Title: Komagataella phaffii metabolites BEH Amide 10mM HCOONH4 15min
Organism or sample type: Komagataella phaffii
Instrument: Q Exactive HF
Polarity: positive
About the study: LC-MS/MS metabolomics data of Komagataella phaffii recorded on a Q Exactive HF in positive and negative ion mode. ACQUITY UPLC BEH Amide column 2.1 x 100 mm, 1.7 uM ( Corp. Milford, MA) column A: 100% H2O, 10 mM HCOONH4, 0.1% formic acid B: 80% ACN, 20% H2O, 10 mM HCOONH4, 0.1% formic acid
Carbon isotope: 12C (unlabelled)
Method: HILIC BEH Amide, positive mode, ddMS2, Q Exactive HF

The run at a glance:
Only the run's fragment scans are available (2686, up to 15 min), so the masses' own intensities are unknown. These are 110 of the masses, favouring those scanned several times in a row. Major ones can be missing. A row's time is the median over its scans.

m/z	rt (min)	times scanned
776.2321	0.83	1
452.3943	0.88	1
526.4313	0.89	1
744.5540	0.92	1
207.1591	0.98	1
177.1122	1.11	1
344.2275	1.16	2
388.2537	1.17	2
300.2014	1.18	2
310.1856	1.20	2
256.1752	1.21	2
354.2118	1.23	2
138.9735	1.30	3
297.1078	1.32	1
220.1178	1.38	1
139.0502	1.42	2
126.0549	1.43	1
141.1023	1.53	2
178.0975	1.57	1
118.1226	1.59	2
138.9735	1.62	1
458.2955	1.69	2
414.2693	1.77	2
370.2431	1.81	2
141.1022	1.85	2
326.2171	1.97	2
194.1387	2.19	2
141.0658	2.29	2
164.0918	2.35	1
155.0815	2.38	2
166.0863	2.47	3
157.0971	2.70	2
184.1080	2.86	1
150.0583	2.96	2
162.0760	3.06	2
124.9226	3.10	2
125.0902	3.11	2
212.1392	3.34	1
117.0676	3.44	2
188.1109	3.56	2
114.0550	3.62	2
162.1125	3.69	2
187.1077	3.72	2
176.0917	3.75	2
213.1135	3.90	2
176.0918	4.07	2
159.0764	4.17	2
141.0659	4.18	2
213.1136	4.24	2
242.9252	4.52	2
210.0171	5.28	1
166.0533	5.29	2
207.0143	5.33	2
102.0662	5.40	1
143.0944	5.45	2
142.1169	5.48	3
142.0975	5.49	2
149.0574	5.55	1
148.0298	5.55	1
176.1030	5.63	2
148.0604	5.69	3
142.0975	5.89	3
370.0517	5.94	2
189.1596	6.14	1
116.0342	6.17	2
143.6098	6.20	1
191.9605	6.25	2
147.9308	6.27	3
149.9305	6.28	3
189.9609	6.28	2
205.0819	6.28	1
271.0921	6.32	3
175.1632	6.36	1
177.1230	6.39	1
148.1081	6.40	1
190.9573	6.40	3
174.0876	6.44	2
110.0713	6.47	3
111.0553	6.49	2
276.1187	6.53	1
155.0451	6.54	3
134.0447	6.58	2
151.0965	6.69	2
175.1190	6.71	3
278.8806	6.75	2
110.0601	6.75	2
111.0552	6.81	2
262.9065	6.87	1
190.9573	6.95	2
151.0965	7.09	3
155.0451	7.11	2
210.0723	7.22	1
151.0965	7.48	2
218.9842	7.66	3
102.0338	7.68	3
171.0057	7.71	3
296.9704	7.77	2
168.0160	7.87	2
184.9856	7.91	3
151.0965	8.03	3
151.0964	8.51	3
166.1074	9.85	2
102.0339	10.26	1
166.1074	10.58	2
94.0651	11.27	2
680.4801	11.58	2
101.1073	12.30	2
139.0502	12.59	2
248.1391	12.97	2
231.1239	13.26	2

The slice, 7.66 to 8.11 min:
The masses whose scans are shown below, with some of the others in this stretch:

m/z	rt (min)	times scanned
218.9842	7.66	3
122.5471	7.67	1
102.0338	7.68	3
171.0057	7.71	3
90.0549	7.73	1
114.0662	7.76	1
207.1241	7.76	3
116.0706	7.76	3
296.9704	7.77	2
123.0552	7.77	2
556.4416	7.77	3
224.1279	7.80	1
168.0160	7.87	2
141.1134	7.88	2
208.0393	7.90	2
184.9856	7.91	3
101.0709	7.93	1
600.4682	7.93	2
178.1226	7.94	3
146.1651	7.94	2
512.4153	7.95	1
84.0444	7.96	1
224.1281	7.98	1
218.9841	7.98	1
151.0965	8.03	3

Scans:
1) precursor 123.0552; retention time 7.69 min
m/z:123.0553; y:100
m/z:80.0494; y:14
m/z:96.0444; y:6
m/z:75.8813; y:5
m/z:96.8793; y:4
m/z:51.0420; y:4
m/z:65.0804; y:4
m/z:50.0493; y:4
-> Tentatively Nicotinamide, NC(=O)c1cccnc1 (C6H6N2O, [M+H]+).

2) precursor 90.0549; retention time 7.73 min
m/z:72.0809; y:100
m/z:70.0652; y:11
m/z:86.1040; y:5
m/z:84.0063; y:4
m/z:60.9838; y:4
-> The ion is C3H8NO2+. Some main peaks are unassigned, so the spectrum may be mixed.

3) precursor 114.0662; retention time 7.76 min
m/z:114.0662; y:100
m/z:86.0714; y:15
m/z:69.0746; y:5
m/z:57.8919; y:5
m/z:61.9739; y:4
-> C4H8N3O+; most likely C4H7N3O as [M+H]+. No structure assigned. Estimated probability 0.98.
Ranked candidates for C4H7N3O [M+H]+: Creatinine, CN1CC(=O)NC1=N: 0.30; other: 0.70
Fragment ions: 114.0662 C4H8N3O+ precursor; 86.0714 C3H8N3+ loss of CO

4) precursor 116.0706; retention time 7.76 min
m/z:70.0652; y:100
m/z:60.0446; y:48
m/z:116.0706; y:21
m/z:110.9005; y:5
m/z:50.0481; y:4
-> C5H10NO2+; most likely C5H9NO2 as [M+H]+. No structure assigned. Estimated probability 0.98. Class: Carboxylic acids and derivatives.
Ranked candidates for C5H9NO2 [M+H]+: Proline, O=C(O)C1CCCN1: 0.36; 2-(azetidin-1-yl)acetic acid, O=C(O)CN1CCC1: 0.05; other: 0.59
Fragment ions: 116.0706 C5H10NO2+ precursor; 70.0652 C4H8N+ loss of CH2O2; 60.0446 C2H6NO+ loss of C3H4O

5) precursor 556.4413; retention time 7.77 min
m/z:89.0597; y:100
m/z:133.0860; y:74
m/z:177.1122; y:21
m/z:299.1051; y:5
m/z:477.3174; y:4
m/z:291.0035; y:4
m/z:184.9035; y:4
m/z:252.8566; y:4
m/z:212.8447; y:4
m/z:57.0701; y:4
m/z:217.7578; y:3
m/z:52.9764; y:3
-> [M+NH4]+ of C28H58O9; a weak lead is Octaethylene glycol monododecyl ether, CCCCCCCCCCCCOCCOCCOCCOCCOCCOCCOCCOCCO or something close to it. Estimated probability 0.52. Class: Organooxygen compounds.
Ranked candidates for C28H58O9 [M+NH4]+: Octaethylene glycol monododecyl ether, CCCCCCCCCCCCOCCOCCOCCOCCOCCOCCOCCOCCO: 0.41; other: 0.59
Fragment ions: 177.1122 C8H17O4+; 133.0860 C6H13O3+; 89.0597 C4H9O2+

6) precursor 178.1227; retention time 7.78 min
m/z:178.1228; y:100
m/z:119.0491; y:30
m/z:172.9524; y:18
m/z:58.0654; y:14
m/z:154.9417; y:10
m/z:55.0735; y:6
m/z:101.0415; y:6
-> Best ion formula, uncertain: C11H16NO+. Estimated probability 0.89.
Ranked candidates for C11H16NO [M]+: trimethyl(phenacyl)azanium, C[N+](C)(C)CC(=O)c1ccccc1: 0.10; (2-formylphenyl)methyl-trimethylazanium, C[N+](C)(C)Cc1ccccc1C=O: 0.08; [(E)-2-(4-hydroxyphenyl)ethenyl]-trimethylazanium, C[N+](C)(C)C=Cc1ccc(O)cc1: 0.08; trimethyl-(4-methylbenzoyl)azanium, Cc1ccc(C(=O)[N+](C)(C)C)cc1: 0.04; other: 0.70
Fragment ions: 178.1228 C11H16NO+ precursor; 119.0491 C8H7O+ loss of C3H9N; 58.0654 C3H8N+ loss of C8H8O

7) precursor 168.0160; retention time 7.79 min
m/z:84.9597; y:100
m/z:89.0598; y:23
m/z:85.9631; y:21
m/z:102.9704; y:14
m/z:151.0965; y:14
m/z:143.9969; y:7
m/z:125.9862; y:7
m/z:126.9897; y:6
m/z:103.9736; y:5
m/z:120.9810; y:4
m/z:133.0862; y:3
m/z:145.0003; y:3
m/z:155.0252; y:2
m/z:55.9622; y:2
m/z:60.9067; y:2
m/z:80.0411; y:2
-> Likely inorganic or metal-containing ion. Estimated probability 0.80.

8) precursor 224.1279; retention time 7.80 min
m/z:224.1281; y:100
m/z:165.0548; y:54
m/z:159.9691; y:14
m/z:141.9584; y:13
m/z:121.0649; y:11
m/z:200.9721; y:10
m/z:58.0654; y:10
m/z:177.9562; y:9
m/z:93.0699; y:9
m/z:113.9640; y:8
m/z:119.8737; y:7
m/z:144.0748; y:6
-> The ion is C12H18NO3+. Estimated probability 1.00.
Fragment ions: 224.1281 C12H18NO3+ precursor; 165.0548 C9H9O3+ loss of C3H9N; 121.0649 C8H9O+ loss of C4H9NO2; 93.0699 C7H9+ loss of C5H9NO3; 58.0654 C3H8N+ loss of C9H10O3

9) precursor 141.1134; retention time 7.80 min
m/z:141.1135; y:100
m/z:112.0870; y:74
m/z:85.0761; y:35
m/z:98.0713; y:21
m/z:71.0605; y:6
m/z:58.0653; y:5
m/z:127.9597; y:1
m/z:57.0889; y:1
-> C6H12N4, seen as [M+H]+. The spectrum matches Methenamine, C1N2CN3CN1CN(C2)C3 (MSI level 2). Belongs to Triazinanes.
Fragment ions: 141.1135 C6H13N4+ precursor; 112.0870 C5H10N3+ loss of CH3N; 98.0713 C4H8N3+ loss of C2H5N; 85.0761 C4H9N2+ loss of C2H4N2; 71.0605 C3H7N2+ loss of C3H6N2; 58.0653 C3H8N+ loss of C3H5N3

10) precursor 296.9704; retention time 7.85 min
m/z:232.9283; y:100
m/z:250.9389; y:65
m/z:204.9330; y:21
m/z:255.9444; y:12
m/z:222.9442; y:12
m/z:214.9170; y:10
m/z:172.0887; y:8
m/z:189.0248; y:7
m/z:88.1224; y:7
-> Likely inorganic or metal-containing ion. Estimated probability 0.80.

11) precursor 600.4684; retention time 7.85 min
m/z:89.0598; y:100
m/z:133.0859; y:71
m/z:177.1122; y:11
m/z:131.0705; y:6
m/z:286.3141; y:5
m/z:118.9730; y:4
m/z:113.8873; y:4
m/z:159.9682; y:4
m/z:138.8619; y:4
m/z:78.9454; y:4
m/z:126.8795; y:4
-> Polidocanol, CCCCCCCCCCCCOCCOCCOCCOCCOCCOCCOCCOCCOCCO or a close isomer (C30H62O10, [M+NH4]+). Estimated probability 0.96. Class: Organooxygen compounds.
Ranked candidates for C30H62O10 [M+NH4]+: Polidocanol, CCCCCCCCCCCCOCCOCCOCCOCCOCCOCCOCCOCCOCCO: 0.43; other: 0.57
Fragment ions: 177.1122 C8H17O4+; 133.0859 C6H13O3+; 131.0705 C6H11O3+; 89.0598 C4H9O2+

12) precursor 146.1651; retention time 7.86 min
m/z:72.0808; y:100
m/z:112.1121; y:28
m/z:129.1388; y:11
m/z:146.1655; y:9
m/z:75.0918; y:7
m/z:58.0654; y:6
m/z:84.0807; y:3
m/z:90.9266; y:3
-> Level 2: spermidine | C7H19N3 | [M+H]+ | NCCCCNCCCN.
Fragment ions: 146.1655 C7H20N3+ precursor; 129.1388 C7H17N2+ loss of NH3; 75.0918 C3H11N2+ loss of C4H9N; 72.0808 C4H10N+ (piece *CCCCN); 58.0654 C3H8N+ loss of C4H12N2

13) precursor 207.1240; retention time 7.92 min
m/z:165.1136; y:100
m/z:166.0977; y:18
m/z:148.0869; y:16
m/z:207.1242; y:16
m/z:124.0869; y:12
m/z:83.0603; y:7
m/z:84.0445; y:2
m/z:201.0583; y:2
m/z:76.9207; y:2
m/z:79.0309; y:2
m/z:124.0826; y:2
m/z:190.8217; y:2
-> C10H15N4O+; most likely C10H14N4O as [M+H]+. No structure assigned. Estimated probability 0.80.
Fragment ions: 207.1242 C10H15N4O+ precursor; 166.0977 C8H12N3O+ loss of C2H3N; 165.1136 C8H13N4+ loss of C2H2O; 148.0869 C8H10N3+ loss of C2H5NO; 124.0869 C6H10N3+ loss of C4H5NO; 83.0603 C4H7N2+ loss of C6H8N2O

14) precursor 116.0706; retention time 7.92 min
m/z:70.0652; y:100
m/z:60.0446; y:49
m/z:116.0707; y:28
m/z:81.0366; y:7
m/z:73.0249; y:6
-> C5H10NO2+; most likely C5H9NO2 as [M+H]+. No structure assigned. Estimated probability 0.98. Class: Carboxylic acids and derivatives.
Ranked candidates for C5H9NO2 [M+H]+: Proline, O=C(O)C1CCCN1: 0.36; 2-(azetidin-1-yl)acetic acid, O=C(O)CN1CCC1: 0.05; Allylglycine, C=CCC(N)C(=O)O: 0.04; other: 0.55
Fragment ions: 116.0707 C5H10NO2+ precursor; 70.0652 C4H8N+ loss of CH2O2; 60.0446 C2H6NO+ loss of C3H4O

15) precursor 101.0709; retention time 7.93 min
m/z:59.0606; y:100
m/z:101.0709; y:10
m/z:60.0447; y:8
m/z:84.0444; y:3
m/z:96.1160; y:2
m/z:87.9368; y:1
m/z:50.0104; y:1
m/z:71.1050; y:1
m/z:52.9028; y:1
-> C4H9N2O+; most likely C4H8N2O as [M+H]+. No structure assigned. Estimated probability 0.81. Class: Carboxylic acids and derivatives.
Ranked candidates for C4H8N2O [M+H]+: N-(1-aminoethylidene)acetamide, CC(=O)N=C(C)N: 0.10; N-(methyliminomethyl)acetamide, CN=CNC(C)=O: 0.05; other: 0.85
Fragment ions: 101.0709 C4H9N2O+ precursor; 60.0447 C2H6NO+ loss of C2H3N; 59.0606 C2H7N2+ loss of C2H2O

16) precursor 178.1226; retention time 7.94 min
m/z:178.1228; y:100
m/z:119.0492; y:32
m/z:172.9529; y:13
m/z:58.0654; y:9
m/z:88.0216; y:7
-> C11H16NO+; most likely C11H15NO as [M+H]+. No structure assigned. Estimated probability 0.94.
Fragment ions: 178.1228 C11H16NO+ precursor; 119.0492 C8H7O+ loss of C3H9N; 58.0654 C3H8N+ loss of C8H8O

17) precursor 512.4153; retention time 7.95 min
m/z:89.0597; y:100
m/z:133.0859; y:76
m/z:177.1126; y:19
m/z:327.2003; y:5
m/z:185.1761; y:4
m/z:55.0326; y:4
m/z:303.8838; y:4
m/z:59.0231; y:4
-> C26H58NO8+; most likely C26H54O8 as [M+NH4]+. No structure assigned. Estimated probability 0.96. Class: Organooxygen compounds.
Fragment ions: 177.1126 C8H17O4+; 133.0859 C6H13O3+; 89.0597 C4H9O2+

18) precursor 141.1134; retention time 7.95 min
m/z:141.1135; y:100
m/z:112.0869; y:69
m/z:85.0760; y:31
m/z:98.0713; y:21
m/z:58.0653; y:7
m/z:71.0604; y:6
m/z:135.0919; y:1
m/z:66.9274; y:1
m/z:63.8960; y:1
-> C6H12N4, seen as [M+H]+. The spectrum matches Methenamine, N12CN3CN(CN(C3)C1)C2 (MSI level 2).
Fragment ions: 141.1135 C6H13N4+ precursor; 112.0869 C5H10N3+ loss of CH3N; 98.0713 C4H8N3+ loss of C2H5N; 85.0760 C4H9N2+ loss of C2H4N2; 71.0604 C3H7N2+ loss of C3H6N2; 58.0653 C3H8N+ loss of C3H5N3

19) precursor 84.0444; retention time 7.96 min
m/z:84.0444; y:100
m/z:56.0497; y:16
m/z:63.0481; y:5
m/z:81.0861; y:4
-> C4H6NO+; most likely C4H5NO as [M+H]+. No structure assigned. Estimated probability 0.90.
Ranked candidates for C4H5NO [M+H]+: 3-methylideneazetidin-2-one, C=C1CNC1=O: 0.06; allyl isocyanate, C=CCN=C=O: 0.04; other: 0.90
Fragment ions: 84.0444 C4H6NO+ precursor; 56.0497 C3H6N+ loss of CO

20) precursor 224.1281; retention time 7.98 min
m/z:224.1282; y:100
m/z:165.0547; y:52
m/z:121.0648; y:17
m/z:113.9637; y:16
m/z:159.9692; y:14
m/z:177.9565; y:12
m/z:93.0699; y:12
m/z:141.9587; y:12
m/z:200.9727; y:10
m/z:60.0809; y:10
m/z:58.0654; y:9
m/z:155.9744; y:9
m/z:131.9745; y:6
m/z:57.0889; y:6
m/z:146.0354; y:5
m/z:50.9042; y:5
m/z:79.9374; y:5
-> The ion is C12H18NO3+. Estimated probability 1.00.
Fragment ions: 224.1282 C12H18NO3+ precursor; 165.0547 C9H9O3+ loss of C3H9N; 146.0354 C9H6O2+•; 121.0648 C8H9O+ loss of C4H9NO2; 93.0699 C7H9+ loss of C5H9NO3; 60.0809 C3H10N+ loss of C9H8O3; 58.0654 C3H8N+ loss of C9H10O3

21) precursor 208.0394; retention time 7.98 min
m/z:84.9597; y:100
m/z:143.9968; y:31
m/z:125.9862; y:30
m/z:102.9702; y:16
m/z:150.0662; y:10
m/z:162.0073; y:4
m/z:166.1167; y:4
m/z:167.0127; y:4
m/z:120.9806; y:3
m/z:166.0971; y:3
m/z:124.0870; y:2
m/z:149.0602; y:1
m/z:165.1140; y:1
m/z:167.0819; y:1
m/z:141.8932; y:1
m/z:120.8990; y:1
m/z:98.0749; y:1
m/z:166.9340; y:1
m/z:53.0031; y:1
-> Reads as calcium adduct ion (CaC7H10N3O2+). Estimated probability 0.80.

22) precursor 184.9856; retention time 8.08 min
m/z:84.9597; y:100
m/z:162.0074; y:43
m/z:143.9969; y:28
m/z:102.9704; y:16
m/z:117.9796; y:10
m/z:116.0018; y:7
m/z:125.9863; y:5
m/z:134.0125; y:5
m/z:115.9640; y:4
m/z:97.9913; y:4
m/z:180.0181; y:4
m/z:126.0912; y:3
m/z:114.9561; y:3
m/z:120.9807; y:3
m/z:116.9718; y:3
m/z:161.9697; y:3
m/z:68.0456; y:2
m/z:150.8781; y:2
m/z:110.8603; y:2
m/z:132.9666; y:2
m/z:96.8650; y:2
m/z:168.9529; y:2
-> Likely inorganic or metal-containing ion. Estimated probability 0.80.

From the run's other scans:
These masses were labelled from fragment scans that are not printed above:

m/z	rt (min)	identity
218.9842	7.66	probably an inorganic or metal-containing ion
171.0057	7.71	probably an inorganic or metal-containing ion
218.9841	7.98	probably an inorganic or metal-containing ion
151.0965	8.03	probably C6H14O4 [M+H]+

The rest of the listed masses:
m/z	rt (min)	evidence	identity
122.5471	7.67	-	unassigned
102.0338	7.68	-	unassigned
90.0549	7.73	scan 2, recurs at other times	probably C3H8NO2+ (the spectrum may be mixed) (perhaps background, or a peak's tail)
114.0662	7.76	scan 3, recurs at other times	probably C4H7N3O [M+H]+ (perhaps background, or a peak's tail)
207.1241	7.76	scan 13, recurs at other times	probably C10H14N4O [M+H]+ (perhaps background, or a peak's tail)
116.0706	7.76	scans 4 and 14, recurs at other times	probably C5H9NO2 [M+H]+ (perhaps background, or a peak's tail)
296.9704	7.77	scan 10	probably an inorganic or metal-containing ion
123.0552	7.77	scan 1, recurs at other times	tentatively Nicotinamide, C6H6N2O [M+H]+ (perhaps background, or a peak's tail)
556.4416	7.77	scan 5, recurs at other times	tentatively Octaethylene glycol monododecyl ether or an isomer, C28H58O9 [M+NH4]+, usually a lab contaminant (perhaps background, or a peak's tail)
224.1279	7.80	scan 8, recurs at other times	C12H18NO3+ (perhaps background, or a peak's tail)
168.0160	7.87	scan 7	probably an inorganic or metal-containing ion
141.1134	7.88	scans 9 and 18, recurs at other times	putatively Methenamine, C6H12N4 [M+H]+, usually a lab contaminant (perhaps background, or a peak's tail)
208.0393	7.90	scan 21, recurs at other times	probably a calcium adduct ion (perhaps background, or a peak's tail)
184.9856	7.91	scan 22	probably an inorganic or metal-containing ion
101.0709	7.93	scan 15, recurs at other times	probably C4H8N2O [M+H]+ (perhaps background, or a peak's tail)
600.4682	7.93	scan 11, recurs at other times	Polidocanol or an isomer, C30H62O10 [M+NH4]+, usually a lab contaminant (perhaps background, or a peak's tail)
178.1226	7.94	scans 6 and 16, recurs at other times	probably C11H15NO [M+H]+ (perhaps background, or a peak's tail)
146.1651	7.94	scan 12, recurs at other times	putatively spermidine, C7H19N3 [M+H]+ (perhaps background, or a peak's tail)
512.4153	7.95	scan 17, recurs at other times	probably C26H54O8 [M+NH4]+ (perhaps background, or a peak's tail)
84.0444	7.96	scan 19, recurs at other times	probably C4H5NO [M+H]+ (perhaps background, or a peak's tail)
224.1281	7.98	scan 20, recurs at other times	C12H18NO3+ (perhaps background, or a peak's tail)